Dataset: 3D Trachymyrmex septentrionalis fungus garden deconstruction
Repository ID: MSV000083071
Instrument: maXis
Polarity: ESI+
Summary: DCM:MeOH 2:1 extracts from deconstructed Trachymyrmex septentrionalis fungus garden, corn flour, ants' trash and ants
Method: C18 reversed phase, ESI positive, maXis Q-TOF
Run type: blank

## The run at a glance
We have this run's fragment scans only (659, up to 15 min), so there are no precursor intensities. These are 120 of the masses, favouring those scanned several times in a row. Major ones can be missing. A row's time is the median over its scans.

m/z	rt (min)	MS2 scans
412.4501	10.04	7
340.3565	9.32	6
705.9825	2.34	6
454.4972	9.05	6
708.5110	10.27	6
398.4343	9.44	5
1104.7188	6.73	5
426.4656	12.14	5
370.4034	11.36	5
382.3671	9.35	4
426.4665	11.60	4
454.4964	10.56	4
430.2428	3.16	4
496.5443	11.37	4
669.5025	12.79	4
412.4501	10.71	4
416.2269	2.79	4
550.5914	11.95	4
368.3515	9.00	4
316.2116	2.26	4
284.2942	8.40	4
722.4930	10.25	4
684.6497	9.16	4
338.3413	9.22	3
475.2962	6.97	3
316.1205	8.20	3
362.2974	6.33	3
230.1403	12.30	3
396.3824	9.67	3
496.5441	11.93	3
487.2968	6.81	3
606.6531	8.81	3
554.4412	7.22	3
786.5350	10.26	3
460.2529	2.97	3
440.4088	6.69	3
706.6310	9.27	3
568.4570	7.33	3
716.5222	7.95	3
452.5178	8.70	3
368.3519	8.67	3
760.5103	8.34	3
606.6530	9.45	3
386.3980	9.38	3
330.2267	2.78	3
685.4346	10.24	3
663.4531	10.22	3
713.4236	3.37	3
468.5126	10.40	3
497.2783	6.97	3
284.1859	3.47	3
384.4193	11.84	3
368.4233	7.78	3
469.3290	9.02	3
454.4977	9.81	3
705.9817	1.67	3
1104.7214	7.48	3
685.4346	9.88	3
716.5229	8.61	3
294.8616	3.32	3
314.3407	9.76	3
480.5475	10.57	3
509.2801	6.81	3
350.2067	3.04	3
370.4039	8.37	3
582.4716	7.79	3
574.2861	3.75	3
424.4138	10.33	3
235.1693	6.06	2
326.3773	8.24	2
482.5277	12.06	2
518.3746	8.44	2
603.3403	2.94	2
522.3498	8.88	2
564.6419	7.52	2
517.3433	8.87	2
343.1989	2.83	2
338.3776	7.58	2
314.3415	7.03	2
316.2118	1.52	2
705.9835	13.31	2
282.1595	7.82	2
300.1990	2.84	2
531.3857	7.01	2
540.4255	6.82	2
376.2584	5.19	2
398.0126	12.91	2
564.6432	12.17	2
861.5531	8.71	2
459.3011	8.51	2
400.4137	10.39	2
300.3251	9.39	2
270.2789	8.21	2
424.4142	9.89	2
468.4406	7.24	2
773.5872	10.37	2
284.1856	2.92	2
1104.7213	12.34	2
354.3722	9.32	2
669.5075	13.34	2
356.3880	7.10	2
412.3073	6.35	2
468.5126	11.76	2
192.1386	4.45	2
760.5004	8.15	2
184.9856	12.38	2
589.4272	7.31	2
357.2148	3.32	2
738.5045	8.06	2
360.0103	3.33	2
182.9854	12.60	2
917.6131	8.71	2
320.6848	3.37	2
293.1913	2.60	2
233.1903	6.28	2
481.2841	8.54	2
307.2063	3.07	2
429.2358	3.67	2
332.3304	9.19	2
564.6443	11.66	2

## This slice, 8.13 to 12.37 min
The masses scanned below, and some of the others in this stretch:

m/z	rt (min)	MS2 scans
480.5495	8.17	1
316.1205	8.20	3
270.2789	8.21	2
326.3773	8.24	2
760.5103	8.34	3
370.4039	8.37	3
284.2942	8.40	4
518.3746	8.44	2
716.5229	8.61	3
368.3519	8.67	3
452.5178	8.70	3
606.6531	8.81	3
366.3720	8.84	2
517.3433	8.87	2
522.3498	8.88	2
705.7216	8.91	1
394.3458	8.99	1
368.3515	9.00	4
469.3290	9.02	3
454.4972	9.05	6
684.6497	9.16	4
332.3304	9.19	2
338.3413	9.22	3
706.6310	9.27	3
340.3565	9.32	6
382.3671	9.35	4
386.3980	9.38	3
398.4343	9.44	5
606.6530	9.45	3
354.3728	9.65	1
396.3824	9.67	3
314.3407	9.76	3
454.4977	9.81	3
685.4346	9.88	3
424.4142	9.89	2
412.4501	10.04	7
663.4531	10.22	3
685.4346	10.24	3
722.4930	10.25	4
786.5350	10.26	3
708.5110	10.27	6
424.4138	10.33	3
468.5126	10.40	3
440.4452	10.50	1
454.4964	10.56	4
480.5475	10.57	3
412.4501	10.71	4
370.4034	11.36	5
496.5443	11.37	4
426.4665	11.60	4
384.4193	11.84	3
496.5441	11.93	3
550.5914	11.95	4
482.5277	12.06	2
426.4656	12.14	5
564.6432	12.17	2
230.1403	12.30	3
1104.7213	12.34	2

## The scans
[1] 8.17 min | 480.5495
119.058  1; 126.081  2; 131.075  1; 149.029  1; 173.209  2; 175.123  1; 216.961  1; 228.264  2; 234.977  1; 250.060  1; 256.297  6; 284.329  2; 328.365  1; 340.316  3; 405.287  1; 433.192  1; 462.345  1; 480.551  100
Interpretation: Tentative composition C33H70N+. A better scan would help confirm this.

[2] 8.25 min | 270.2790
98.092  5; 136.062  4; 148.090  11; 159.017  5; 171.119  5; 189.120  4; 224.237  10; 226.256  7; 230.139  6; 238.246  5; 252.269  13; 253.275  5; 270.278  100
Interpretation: The ion is C17H36NO+.

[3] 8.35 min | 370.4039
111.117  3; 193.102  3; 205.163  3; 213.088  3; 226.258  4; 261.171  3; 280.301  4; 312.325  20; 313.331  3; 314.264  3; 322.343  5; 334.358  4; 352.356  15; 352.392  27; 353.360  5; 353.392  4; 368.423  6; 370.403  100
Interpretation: The ion is C24H52NO+.

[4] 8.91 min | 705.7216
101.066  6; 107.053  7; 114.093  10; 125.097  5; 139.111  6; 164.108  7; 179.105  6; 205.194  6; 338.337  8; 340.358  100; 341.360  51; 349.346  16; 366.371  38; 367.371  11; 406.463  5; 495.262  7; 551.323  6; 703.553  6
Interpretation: Tentative composition C46H93N2O2+. Estimated probability 0.77.
Chance of each structure for C46H92N2O2 [M+H]+: 14% N-[2-(docosanoylamino)ethyl]docosanamide, CCCCCCCCCCCCCCCCCCCCCC(=O)NCCNC(=O)CCCCCCCCCCCCCCCCCCCCC; 4% N-[1-(docosanoylamino)ethyl]docosanamide, CCCCCCCCCCCCCCCCCCCCCC(=O)NC(C)NC(=O)CCCCCCCCCCCCCCCCCCCCC; 82% not listed
Peak assignments: 349.346 C24H45O+; 340.358 C22H46NO+; 164.108 C10H14NO+; 139.111 C9H15O+; 125.097 C8H13O+

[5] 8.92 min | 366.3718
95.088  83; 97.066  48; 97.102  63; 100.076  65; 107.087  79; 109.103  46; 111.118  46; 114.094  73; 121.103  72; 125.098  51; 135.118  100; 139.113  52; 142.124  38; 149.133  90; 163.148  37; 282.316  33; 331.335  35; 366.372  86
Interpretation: Ion C24H48NO+, likely [M+H]+ of C24H47NO; structure open.

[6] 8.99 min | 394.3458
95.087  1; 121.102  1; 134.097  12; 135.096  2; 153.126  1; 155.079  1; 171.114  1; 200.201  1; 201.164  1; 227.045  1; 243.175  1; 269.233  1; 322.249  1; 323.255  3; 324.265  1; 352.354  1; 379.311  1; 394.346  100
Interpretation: [M+H]+ of C28H43N; best candidate, uncertain: DODPA, CC(C)(C)CC(C)(C)c1ccc(Nc2ccc(C(C)(C)CC(C)(C)C)cc2)cc1. Estimated probability 0.52. Class: Benzene and substituted derivatives.
Chance of each structure for C28H43N [M+H]+: 52% DODPA, CC(C)(C)CC(C)(C)c1ccc(Nc2ccc(C(C)(C)CC(C)(C)C)cc2)cc1; 4% CCC(C)CC(C)(C)c1ccc(Nc2ccc(C(C)(C)CC(C)(C)C)cc2)cc1; 44% not listed
Peak assignments: 394.346 C28H44N+ precursor; 201.164 C15H21+; 134.097 C9H12N+; 121.102 C9H13+

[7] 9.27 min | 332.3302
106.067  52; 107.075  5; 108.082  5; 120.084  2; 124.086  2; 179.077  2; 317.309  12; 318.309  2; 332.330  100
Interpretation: Tentative composition C23H42N+.

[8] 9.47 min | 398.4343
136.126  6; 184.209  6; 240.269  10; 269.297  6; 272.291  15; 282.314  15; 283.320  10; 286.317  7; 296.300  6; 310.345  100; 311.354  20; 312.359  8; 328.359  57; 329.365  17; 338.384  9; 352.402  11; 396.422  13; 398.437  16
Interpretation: The ion is C26H56NO+. A better scan would help confirm this.

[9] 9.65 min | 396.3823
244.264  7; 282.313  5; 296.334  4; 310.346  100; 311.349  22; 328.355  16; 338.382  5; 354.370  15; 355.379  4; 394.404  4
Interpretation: Tentative composition C25H50NO2+. A better scan would help confirm this. Estimated probability 0.88.
Peak assignments: 310.346 C21H44N+ loss of C4H6O2; 296.334 C20H42N+; 244.264 C15H34NO+

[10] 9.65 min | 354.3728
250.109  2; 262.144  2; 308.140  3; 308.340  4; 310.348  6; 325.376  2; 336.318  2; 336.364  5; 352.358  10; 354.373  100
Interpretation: The ion is C23H48NO+.

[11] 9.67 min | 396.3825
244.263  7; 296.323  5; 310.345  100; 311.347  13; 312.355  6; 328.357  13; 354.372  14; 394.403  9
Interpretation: Tentative composition C25H50NO2+. A better scan would help confirm this.

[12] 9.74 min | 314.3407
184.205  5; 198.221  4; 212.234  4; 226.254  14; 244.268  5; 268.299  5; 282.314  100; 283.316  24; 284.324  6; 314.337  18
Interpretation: Tentative composition C20H44NO+. A better scan would help confirm this.

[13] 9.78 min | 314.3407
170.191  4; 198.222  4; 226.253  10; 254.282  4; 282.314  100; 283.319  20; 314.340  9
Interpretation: Tentative composition C20H44NO+. A better scan would help confirm this.

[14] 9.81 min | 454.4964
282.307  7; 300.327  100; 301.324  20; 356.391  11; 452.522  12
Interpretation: Tentative composition C30H64NO+. Estimated probability 0.81.
Peak assignments: 356.391 C23H50NO+ loss of C7H14; 300.327 C19H42NO+

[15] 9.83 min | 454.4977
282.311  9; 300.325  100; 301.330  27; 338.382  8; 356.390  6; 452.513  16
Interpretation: Tentative composition C30H64NO+. Estimated probability 0.81.
Peak assignments: 356.390 C23H50NO+ loss of C7H14; 300.325 C19H42NO+

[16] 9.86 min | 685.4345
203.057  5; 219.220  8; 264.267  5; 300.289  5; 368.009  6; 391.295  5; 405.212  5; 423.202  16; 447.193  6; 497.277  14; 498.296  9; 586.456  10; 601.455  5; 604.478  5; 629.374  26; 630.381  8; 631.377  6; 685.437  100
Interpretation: The ion is C42H63NaO4P+. Another ion of the same compound would help confirm this.

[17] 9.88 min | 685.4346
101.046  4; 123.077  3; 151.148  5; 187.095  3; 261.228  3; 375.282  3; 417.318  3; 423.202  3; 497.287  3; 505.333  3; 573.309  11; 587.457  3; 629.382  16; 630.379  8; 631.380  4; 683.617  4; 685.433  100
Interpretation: The ion is C42H63NaO4P+. Another ion of the same compound would help confirm this.

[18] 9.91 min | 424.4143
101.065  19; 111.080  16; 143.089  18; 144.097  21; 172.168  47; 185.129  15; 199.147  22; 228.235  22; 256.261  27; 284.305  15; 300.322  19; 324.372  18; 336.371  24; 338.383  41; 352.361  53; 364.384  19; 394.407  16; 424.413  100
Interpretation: Tentative composition C27H54NO2+.

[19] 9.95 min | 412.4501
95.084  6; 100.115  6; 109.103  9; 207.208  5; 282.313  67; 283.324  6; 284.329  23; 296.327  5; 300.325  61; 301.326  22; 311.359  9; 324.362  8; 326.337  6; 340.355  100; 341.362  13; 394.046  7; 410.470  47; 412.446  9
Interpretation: Tentative composition C27H58NO+. A better scan would help confirm this.

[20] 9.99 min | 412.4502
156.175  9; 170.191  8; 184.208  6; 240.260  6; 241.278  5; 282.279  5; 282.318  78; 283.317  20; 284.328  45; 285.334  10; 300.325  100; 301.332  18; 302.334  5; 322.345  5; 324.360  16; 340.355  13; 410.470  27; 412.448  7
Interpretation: Tentative composition C27H58NO+. A better scan would help confirm this. Estimated probability 0.76.
Peak assignments: 412.448 C27H58NO+ precursor; 300.325 C19H42NO+; 282.318 C19H40N+; 184.208 C12H26N+; 170.191 C11H24N+; 156.175 C10H22N+

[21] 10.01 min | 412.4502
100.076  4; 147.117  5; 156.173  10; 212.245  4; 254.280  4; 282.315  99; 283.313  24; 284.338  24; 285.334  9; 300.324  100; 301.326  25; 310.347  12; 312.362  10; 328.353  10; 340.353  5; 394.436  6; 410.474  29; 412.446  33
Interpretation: Tentative composition C27H58NO+. A better scan would help confirm this.

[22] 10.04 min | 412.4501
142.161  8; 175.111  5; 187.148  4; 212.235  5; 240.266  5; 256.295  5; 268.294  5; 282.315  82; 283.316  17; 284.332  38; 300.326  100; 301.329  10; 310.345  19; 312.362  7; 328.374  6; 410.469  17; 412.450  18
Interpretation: Tentative composition C27H58NO+. A better scan would help confirm this. Estimated probability 0.76.
Peak assignments: 412.450 C27H58NO+ precursor; 312.362 C21H46N+; 300.326 C19H42NO+; 284.332 C19H42N+; 282.315 C19H40N+

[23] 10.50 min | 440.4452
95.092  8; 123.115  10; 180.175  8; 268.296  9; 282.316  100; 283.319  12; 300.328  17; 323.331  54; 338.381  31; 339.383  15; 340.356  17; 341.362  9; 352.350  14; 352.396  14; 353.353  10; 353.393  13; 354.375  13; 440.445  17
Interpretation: Tentative composition C28H58NO2+. Estimated probability 0.83.
Peak assignments: 440.445 C28H58NO2+ precursor; 354.375 C23H48NO+ loss of C5H10O; 352.396 C24H50N+ loss of C4H8O2; 338.381 C23H48N+; 323.331 C22H43O+; 300.328 C19H42NO+; 282.316 C19H40N+; 180.175 C12H22N+

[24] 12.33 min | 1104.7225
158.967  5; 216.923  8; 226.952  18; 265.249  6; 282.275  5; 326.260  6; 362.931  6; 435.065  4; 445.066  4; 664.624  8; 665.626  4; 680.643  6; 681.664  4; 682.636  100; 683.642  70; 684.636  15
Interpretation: Tentatively MIPC-D (C24), CCCCCCCCCCCCCCCCCCCCCC(O)C(O)C(=O)NC(COP(=O)(O)OC1C(O)C(O)C(O)C(O)C1OC1OC(CO)C(O)C(O)C1O)C(O)C(O)CCCCCCCCCCCCCC or a related isomer (C54H106NO19P, [M+H]+). Estimated probability 0.51.
Peak assignments: 682.636 C42H84NO5+; 664.624 C42H82NO4+

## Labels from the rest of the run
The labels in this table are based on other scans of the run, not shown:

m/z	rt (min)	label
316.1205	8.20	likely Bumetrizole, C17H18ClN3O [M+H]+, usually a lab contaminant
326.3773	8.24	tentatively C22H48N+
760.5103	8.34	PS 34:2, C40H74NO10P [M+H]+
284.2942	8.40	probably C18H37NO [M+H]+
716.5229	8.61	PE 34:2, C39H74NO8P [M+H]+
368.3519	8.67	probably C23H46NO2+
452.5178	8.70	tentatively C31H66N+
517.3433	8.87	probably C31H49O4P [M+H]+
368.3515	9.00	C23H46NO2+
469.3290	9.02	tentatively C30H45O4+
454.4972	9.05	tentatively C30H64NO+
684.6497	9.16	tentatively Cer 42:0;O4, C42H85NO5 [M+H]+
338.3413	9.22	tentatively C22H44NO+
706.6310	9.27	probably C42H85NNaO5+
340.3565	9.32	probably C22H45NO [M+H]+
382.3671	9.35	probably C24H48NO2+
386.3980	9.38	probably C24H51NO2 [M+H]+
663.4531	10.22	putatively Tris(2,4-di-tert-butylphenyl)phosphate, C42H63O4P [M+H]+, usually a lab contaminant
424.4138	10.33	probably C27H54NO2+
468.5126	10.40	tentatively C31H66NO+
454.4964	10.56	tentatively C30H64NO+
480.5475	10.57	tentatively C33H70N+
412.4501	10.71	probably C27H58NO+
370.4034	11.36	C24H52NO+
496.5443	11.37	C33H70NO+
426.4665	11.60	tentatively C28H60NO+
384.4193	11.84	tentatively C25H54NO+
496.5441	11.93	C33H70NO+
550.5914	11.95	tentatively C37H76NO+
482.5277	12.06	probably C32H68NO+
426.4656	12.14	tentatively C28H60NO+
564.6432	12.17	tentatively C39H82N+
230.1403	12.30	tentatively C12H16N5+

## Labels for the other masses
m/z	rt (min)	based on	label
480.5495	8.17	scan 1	tentatively C33H70N+
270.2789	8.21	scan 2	probably C17H36NO+
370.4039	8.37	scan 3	probably C24H52NO+
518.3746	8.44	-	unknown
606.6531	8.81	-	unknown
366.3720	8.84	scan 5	probably C24H47NO [M+H]+
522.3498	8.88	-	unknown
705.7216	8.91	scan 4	tentatively C46H93N2O2+
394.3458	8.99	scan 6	tentatively DODPA, C28H43N [M+H]+, usually a lab contaminant
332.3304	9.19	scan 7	tentatively C23H42N+
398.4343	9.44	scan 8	probably C26H56NO+
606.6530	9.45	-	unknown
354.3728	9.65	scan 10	probably C23H48NO+
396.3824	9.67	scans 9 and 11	tentatively C25H50NO2+
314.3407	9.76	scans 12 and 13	tentatively C20H44NO+
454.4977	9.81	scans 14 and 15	tentatively C30H64NO+
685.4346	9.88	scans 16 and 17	probably C42H63NaO4P+
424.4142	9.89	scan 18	tentatively C27H54NO2+
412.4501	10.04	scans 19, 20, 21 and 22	tentatively C27H58NO+
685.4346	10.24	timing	probably [M+Na]+ of the molecule that gives 663.4531 (putatively Tris(2,4-di-tert-butylphenyl)phosphate), usually a lab contaminant
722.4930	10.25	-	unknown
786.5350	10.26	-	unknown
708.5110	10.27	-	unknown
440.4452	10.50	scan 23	tentatively C28H58NO2+
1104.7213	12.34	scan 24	tentatively MIPC-D (C24) or an isomer, C54H106NO19P [M+H]+

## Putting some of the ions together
- At 10.22 min, 2 masses probably come from one molecule, putatively Tris(2,4-di-tert-butylphenyl)phosphate (C42H63O4P), usually a lab contaminant: 663.4531 [M+H]+ and 685.4346 [M+Na]+.